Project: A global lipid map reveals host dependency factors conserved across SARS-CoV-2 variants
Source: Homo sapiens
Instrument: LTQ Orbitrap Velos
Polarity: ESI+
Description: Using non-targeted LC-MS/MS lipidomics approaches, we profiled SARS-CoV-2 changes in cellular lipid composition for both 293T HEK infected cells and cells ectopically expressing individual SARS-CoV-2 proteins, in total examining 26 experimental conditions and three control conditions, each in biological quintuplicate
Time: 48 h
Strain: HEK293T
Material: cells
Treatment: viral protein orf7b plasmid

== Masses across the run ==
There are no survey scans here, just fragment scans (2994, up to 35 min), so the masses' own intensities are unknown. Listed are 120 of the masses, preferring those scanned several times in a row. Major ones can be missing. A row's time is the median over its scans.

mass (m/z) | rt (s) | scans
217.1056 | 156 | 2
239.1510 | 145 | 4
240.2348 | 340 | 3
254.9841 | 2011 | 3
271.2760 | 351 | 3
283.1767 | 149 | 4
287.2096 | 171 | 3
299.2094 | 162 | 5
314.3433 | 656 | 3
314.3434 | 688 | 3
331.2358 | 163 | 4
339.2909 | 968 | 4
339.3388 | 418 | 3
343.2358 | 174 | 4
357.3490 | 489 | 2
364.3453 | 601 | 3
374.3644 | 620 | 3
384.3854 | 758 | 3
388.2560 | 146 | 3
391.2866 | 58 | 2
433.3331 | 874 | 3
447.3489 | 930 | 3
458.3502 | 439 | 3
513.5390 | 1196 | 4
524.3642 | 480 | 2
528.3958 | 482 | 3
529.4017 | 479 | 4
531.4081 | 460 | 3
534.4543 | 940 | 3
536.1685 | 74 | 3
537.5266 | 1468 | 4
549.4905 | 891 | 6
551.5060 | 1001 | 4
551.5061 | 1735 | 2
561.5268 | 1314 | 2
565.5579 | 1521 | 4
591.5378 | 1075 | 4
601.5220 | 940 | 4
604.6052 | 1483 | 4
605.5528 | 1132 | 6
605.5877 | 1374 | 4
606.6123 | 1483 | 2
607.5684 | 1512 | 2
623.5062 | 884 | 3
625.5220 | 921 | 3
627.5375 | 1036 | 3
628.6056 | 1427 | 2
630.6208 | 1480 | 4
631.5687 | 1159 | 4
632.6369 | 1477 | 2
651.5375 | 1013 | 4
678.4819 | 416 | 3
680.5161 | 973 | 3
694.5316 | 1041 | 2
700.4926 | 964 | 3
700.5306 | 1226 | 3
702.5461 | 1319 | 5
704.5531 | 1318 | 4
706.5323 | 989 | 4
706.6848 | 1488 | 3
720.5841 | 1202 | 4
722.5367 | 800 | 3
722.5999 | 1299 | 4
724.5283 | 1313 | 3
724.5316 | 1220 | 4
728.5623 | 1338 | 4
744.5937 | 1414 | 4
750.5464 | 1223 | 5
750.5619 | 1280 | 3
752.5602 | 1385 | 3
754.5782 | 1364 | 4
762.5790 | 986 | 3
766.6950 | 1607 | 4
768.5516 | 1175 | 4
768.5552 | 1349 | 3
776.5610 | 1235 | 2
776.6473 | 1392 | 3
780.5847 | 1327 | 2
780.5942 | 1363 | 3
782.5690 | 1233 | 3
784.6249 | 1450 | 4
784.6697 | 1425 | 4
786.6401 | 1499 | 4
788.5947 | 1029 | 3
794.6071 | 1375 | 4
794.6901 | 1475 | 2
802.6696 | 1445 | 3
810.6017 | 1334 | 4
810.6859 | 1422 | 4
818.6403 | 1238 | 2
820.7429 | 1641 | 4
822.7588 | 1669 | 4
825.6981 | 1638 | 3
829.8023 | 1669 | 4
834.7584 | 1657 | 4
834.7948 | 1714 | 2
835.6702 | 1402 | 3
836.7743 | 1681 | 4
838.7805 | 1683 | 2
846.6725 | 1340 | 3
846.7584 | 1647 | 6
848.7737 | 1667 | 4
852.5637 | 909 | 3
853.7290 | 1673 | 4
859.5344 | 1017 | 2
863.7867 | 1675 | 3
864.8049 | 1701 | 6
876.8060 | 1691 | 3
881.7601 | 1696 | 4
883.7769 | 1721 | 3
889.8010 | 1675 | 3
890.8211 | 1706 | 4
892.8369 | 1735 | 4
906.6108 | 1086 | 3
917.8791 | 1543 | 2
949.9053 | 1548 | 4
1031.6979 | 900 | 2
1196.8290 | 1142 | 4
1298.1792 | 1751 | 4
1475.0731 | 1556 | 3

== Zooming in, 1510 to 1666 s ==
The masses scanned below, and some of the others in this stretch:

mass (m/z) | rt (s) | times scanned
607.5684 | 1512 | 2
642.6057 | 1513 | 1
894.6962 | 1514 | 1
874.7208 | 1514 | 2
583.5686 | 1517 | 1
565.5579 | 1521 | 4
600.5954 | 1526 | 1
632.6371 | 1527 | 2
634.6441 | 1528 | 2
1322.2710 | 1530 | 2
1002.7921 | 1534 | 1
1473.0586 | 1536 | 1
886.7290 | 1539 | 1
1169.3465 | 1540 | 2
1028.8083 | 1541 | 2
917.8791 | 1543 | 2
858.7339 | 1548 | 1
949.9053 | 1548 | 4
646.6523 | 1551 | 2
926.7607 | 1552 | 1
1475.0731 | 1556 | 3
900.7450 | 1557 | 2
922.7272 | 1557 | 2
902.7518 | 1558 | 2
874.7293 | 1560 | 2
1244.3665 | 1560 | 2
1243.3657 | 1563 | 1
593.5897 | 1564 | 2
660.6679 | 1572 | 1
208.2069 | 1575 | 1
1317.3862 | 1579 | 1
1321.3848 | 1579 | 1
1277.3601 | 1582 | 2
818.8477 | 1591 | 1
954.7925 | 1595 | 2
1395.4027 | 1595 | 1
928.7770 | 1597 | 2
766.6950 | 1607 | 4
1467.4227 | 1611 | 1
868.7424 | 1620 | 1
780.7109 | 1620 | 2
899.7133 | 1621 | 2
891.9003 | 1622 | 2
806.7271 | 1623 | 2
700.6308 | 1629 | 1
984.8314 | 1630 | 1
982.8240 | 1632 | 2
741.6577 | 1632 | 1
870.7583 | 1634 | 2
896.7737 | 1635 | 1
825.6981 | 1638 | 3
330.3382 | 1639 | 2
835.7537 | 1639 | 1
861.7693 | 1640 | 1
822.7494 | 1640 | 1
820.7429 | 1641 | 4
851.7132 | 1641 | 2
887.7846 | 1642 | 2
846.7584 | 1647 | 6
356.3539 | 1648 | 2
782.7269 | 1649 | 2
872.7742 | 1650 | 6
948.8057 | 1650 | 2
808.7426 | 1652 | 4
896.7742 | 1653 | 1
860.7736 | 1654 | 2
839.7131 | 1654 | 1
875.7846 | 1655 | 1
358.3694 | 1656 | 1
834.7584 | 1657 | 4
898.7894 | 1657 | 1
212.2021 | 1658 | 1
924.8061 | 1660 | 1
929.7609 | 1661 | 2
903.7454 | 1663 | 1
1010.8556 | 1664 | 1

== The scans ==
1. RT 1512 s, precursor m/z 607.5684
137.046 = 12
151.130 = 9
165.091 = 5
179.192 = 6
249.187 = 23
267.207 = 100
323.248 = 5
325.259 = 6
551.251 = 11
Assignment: The ion is C39H75O4+. This scan alone may not settle the call. Much of the strong signal is not assigned to this ion.

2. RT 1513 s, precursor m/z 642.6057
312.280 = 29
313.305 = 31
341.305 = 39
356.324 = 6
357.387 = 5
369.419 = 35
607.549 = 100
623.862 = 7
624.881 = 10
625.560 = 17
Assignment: Tentative composition C39H80NO5+.

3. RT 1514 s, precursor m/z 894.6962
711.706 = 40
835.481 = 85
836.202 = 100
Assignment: Tentative composition C50H98NNaO8P+. This ion alone may not settle the call. Much of the strong signal is not assigned to this ion.

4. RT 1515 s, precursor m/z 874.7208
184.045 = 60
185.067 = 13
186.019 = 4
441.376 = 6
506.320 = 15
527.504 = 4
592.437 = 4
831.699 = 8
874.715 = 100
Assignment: Tentative composition C50H99NO8P+. What was isolated is the M+2 isotope of that ion.

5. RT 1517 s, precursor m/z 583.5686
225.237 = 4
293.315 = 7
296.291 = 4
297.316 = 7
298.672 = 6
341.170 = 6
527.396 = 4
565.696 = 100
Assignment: The ion is C37H75O4+. This scan alone may not settle the call. Much of the strong signal is not assigned to this ion.

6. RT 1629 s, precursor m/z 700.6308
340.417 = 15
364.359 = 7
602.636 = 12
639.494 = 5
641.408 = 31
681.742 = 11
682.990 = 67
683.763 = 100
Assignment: Tentative composition C42H86NO4S+. This scan alone may not settle the call. Much of the strong signal is not assigned to this ion.

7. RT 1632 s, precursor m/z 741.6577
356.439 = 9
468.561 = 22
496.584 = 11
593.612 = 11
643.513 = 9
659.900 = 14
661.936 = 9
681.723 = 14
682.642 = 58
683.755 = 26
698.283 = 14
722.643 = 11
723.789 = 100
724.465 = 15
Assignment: Tentative composition C44H89N2O4S+. This ion alone may not settle the call.

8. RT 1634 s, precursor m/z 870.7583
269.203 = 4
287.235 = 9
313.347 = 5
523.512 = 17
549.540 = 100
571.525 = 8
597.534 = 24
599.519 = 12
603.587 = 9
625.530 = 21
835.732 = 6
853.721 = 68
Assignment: Fragment formulas: 549.540 C40H69+, 523.512 C34H67O3+. Tentative composition C55H100NO6+.

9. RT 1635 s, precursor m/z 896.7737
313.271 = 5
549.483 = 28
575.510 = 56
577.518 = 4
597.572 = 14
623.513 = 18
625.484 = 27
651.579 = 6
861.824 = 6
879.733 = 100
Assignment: The ion is C57H102NO6+.

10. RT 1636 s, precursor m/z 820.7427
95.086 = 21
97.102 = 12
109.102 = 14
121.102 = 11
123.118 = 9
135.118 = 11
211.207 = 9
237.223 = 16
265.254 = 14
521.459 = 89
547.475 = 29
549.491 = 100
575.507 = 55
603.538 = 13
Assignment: Fragments: 575.507 C37H67O4+, 549.491 C35H65O4+, 547.475 C35H63O4+, 521.459 C33H61O4+, 237.223 C16H29O+, 95.086 C7H11+. Level 3: TG 48:2 | C51H94O6 | [M+NH4]+. Only the total of carbons and double bonds is known.

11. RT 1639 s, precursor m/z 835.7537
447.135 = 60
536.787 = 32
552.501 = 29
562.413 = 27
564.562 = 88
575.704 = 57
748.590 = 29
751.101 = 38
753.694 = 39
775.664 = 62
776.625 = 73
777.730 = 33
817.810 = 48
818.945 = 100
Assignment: Tentative composition C51H99N2O6+. This ion alone may not settle the call.

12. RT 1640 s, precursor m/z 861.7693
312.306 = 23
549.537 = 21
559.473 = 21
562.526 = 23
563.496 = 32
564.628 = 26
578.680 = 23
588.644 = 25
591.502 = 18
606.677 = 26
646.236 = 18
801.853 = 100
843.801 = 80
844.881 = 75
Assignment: Tentative composition C53H101N2O6+. This ion alone may not settle the call.

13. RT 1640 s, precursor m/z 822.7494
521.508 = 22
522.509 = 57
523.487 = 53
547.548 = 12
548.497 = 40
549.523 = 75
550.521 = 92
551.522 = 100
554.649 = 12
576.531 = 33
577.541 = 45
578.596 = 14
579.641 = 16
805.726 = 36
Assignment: Tentative composition C51H98NO6+. What was isolated is the M+2 isotope of that ion.

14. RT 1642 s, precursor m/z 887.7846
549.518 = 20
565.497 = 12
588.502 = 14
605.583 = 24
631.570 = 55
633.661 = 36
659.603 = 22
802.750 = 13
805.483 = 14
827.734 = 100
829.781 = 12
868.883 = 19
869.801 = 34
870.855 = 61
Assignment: Tentative composition C55H103N2O6+. This ion alone may not settle the call.

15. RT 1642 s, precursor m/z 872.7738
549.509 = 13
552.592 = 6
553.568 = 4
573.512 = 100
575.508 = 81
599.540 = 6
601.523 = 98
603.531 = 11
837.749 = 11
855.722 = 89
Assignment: Peaks explained: 601.523 C39H69O4+, 573.512 C34H69O6+. C55H102NO6+; most likely C55H98O6 as [M+NH4]+. No structure assigned. Likely class: Glycerolipids.

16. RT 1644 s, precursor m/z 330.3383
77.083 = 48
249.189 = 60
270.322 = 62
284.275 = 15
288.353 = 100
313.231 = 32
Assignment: Tentative composition C20H44NO2+. Much of the strong signal is not assigned to this ion.

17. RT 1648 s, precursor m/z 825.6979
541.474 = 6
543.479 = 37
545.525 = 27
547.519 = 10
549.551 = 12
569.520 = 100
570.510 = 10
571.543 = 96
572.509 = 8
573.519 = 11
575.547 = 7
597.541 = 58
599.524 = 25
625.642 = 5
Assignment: This mass peaks at the same time as that of scan 10, and together they fit one molecule, C51H94O6, as [M+NH4]+ there and [M+Na]+ here. The ion is then C51H94NaO6+.

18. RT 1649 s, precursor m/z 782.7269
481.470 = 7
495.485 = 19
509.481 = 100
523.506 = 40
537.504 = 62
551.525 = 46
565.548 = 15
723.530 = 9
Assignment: The ion is C48H96NO6+.

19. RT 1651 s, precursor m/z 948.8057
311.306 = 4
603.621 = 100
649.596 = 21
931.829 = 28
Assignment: Tentative composition C61H106NO6+. This scan alone may not settle the call.

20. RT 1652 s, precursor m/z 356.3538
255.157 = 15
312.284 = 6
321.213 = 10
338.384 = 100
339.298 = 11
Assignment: The ion is C22H46NO2+. Much of the strong signal is not assigned to this ion.

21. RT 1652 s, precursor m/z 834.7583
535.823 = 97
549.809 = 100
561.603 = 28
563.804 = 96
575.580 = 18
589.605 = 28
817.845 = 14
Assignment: Tentative composition C52H100NO6+. Much of the strong signal is not assigned to this ion.

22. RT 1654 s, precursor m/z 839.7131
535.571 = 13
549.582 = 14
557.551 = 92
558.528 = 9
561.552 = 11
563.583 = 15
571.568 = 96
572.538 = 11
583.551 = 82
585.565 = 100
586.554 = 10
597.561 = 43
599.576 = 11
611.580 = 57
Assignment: Tentative composition C52H96NaO6+.

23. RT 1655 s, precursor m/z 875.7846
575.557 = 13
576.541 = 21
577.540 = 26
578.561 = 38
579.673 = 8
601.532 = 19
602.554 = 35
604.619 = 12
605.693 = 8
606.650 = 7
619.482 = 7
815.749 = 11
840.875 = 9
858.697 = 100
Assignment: Tentative composition C54H103N2O6+. This ion alone may not settle the call.

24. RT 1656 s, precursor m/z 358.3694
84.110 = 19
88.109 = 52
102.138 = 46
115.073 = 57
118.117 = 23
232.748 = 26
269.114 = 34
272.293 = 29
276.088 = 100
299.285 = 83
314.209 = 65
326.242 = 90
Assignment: Tentative composition C22H48NO2+. Much of the strong signal is not assigned to this ion.

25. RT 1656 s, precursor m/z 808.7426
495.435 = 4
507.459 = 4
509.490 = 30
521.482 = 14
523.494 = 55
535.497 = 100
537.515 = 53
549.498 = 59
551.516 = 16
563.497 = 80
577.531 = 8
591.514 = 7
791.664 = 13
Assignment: The ion is C50H98NO6+.

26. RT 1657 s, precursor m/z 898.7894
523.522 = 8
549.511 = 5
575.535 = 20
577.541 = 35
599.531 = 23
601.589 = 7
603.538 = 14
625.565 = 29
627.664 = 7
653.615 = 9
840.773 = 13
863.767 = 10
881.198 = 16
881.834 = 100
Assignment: Tentative composition C57H104NO6+.

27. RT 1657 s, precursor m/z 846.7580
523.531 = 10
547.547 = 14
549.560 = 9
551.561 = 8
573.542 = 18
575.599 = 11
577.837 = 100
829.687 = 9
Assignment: The ion is C53H100NO6+. This scan alone may not settle the call. Much of the strong signal is not assigned to this ion.

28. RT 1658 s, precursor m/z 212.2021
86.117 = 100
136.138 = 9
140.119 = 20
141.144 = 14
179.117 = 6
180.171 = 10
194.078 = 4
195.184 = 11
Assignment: Tentative composition C13H26NO+. This scan alone may not settle the call. Much of the strong signal is not assigned to this ion.

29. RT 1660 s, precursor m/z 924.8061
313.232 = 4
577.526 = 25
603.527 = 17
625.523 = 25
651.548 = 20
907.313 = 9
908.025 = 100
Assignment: The ion is C59H106NO6+. Much of the strong signal is not assigned to this ion.

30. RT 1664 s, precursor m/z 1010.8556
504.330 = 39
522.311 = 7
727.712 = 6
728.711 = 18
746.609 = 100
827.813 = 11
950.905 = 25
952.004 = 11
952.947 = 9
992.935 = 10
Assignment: Assigned product ions: 746.609 C42H85NO7P+, 727.712 C46H96O3P+. Tentative composition C60H117NO8P+.

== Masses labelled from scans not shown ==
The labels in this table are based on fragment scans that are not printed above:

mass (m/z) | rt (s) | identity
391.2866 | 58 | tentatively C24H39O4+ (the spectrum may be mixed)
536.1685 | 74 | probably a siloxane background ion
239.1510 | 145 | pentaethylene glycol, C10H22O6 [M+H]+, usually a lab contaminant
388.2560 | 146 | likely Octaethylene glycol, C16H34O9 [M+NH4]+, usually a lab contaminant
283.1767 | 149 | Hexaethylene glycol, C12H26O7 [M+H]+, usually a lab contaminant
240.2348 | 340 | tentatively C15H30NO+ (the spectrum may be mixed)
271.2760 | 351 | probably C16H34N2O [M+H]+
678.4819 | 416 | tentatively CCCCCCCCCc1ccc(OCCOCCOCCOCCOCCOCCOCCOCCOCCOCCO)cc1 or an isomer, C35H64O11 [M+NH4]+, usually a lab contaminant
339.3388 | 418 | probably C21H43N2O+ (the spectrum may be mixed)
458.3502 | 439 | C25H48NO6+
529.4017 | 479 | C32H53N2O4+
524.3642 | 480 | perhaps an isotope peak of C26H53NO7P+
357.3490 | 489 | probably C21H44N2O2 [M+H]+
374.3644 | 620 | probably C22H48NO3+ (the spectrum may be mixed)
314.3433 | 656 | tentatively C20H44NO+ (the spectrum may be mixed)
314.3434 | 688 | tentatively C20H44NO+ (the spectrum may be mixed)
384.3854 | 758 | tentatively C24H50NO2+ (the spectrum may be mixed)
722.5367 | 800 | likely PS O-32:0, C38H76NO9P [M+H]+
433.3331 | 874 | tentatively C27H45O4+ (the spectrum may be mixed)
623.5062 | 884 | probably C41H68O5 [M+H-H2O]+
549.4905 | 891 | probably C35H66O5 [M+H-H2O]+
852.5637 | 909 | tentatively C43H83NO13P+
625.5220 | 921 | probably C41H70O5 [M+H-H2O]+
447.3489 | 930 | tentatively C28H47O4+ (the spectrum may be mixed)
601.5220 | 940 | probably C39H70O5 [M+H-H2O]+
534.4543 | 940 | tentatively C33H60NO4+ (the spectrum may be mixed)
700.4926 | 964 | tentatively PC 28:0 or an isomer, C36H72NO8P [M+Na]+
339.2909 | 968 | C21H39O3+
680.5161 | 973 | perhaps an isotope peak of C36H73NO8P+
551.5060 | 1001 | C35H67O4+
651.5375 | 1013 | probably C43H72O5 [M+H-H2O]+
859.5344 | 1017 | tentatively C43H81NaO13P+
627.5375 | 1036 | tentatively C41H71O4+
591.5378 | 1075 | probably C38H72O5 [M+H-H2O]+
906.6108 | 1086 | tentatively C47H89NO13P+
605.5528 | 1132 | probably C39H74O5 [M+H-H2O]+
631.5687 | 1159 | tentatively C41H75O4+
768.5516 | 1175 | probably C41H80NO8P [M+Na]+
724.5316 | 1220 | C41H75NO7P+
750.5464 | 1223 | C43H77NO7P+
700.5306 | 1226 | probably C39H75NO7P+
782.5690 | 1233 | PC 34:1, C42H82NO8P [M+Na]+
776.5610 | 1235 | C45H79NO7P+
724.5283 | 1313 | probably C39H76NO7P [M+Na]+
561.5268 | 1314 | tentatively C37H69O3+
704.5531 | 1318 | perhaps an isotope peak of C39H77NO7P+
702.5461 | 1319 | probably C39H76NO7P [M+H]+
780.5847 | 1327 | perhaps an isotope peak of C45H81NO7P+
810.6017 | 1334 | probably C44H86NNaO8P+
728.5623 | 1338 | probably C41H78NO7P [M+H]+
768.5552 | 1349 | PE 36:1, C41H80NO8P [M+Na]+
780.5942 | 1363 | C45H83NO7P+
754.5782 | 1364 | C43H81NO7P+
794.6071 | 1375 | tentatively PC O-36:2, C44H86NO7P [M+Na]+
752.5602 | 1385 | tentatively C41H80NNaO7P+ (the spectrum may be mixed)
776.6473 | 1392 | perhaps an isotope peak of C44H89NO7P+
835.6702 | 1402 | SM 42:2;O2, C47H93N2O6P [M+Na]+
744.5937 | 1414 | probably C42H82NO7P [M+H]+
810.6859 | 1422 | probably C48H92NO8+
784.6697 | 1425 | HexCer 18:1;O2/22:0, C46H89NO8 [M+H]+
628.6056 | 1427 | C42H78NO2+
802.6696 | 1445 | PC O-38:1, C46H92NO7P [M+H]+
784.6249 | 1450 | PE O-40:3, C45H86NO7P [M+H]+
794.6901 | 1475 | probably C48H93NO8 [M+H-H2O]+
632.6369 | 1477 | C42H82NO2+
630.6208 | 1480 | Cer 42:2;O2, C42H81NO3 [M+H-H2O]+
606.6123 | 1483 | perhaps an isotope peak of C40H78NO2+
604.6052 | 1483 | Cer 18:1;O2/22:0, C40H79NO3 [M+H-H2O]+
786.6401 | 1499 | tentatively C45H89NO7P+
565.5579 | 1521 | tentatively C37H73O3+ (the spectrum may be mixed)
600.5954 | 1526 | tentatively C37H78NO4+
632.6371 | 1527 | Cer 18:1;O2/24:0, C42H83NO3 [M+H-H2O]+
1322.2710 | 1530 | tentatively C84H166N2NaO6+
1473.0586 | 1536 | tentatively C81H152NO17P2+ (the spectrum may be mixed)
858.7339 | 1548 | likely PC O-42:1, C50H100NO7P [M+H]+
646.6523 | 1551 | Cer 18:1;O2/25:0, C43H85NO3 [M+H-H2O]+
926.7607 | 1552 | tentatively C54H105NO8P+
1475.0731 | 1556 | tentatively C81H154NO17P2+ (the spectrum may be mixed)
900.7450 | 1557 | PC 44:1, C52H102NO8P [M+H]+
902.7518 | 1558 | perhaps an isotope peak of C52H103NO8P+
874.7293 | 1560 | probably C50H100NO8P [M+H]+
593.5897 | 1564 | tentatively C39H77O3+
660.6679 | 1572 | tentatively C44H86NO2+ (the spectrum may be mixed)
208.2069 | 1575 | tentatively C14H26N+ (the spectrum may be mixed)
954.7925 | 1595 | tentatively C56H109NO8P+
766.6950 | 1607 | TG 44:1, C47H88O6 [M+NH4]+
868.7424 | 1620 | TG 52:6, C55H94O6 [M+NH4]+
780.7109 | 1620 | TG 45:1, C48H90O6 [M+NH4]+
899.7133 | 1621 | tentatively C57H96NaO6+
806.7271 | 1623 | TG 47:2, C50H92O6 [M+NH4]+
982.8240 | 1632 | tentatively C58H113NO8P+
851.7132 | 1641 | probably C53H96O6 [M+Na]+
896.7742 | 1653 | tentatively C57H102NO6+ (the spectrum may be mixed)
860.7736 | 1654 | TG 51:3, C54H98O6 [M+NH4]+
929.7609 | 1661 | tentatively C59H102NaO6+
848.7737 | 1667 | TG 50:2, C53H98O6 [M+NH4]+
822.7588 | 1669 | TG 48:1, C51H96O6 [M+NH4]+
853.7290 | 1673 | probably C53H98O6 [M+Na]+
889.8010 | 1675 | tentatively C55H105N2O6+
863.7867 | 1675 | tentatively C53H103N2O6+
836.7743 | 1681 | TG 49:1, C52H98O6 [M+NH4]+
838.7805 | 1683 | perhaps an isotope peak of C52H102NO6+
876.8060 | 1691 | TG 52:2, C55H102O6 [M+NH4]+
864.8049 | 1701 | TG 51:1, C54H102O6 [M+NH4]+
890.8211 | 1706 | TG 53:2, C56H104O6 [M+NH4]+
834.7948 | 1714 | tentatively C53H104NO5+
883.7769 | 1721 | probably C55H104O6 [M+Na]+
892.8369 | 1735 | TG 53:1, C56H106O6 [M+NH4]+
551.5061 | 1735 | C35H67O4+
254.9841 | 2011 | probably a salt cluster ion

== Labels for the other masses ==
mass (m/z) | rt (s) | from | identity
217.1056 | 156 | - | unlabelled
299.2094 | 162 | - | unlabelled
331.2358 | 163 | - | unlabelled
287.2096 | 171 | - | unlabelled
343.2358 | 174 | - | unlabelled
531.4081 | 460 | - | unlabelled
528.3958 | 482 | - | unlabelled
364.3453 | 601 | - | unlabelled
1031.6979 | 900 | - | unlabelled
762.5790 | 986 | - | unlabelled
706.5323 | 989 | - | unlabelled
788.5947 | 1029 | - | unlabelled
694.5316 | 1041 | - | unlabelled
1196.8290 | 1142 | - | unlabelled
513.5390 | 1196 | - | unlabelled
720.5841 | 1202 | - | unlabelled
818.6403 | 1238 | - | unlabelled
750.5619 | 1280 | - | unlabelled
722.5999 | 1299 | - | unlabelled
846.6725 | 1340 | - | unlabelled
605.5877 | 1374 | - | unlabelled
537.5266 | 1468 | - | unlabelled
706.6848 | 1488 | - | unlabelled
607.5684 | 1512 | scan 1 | probably C39H75O4+ (the spectrum may be mixed)
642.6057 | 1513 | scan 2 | tentatively C39H80NO5+
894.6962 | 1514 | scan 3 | tentatively C50H98NNaO8P+ (the spectrum may be mixed)
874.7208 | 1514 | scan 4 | perhaps an isotope peak of C50H99NO8P+
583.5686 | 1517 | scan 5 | probably C37H75O4+ (the spectrum may be mixed)
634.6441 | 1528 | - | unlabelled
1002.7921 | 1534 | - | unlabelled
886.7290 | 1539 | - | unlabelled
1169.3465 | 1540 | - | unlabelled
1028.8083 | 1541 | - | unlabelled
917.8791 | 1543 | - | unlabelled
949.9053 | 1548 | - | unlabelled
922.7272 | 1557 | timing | probably [M+Na]+ of the molecule that gives 900.7450 (PC 44:1)
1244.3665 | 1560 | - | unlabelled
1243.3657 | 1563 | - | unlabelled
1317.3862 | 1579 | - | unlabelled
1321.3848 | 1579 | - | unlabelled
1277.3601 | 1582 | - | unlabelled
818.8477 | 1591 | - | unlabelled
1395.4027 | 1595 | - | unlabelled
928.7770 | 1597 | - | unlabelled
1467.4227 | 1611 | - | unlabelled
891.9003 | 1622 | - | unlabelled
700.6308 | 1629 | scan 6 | tentatively C42H86NO4S+ (the spectrum may be mixed)
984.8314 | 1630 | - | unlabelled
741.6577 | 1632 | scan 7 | tentatively C44H89N2O4S+
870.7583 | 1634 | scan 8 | tentatively C55H100NO6+
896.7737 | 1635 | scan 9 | probably C57H102NO6+
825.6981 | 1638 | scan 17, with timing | probably [M+Na]+ of the molecule that gives 820.7429 (TG 48:2)
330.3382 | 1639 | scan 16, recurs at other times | tentatively C20H44NO2+ (the spectrum may be mixed) (perhaps background, or a peak's tail)
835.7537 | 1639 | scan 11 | tentatively C51H99N2O6+
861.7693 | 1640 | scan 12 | tentatively C53H101N2O6+
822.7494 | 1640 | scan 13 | perhaps an isotope peak of C51H98NO6+
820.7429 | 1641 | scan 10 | TG 48:2, C51H94O6 [M+NH4]+
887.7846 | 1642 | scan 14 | tentatively C55H103N2O6+
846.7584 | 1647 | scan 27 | probably C53H100NO6+ (the spectrum may be mixed)
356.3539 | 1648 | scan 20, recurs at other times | probably C22H46NO2+ (the spectrum may be mixed) (perhaps background, or a peak's tail)
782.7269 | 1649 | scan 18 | probably C48H96NO6+
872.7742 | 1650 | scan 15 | probably C55H98O6 [M+NH4]+
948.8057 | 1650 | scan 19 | tentatively C61H106NO6+
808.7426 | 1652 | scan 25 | probably C50H98NO6+
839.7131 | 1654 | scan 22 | tentatively C52H96NaO6+
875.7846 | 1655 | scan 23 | tentatively C54H103N2O6+
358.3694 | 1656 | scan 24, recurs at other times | tentatively C22H48NO2+ (the spectrum may be mixed) (perhaps background, or a peak's tail)
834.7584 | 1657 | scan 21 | tentatively C52H100NO6+ (the spectrum may be mixed)
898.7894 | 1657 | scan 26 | tentatively C57H104NO6+
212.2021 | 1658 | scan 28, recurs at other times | tentatively C13H26NO+ (the spectrum may be mixed) (perhaps background, or a peak's tail)
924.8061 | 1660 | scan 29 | probably C59H106NO6+ (the spectrum may be mixed)
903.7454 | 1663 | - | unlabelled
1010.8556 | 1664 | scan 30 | tentatively C60H117NO8P+
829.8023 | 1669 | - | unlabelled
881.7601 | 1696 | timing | probably [M+Na]+ of the molecule that gives 876.8060 (TG 52:2)
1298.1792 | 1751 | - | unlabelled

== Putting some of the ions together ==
- At 1557 s, 2 masses probably come from one molecule, PC 44:1 (C52H102NO8P): 900.7450 [M+H]+ and 922.7272 [M+Na]+.
- At 1641 s, 2 masses probably come from one molecule, TG 48:2 (C51H94O6): 820.7429 [M+NH4]+ and 825.6981 [M+Na]+.
- At 1691 s, 2 masses probably come from one molecule, TG 52:2 (C55H102O6): 876.8060 [M+NH4]+ and 881.7601 [M+Na]+.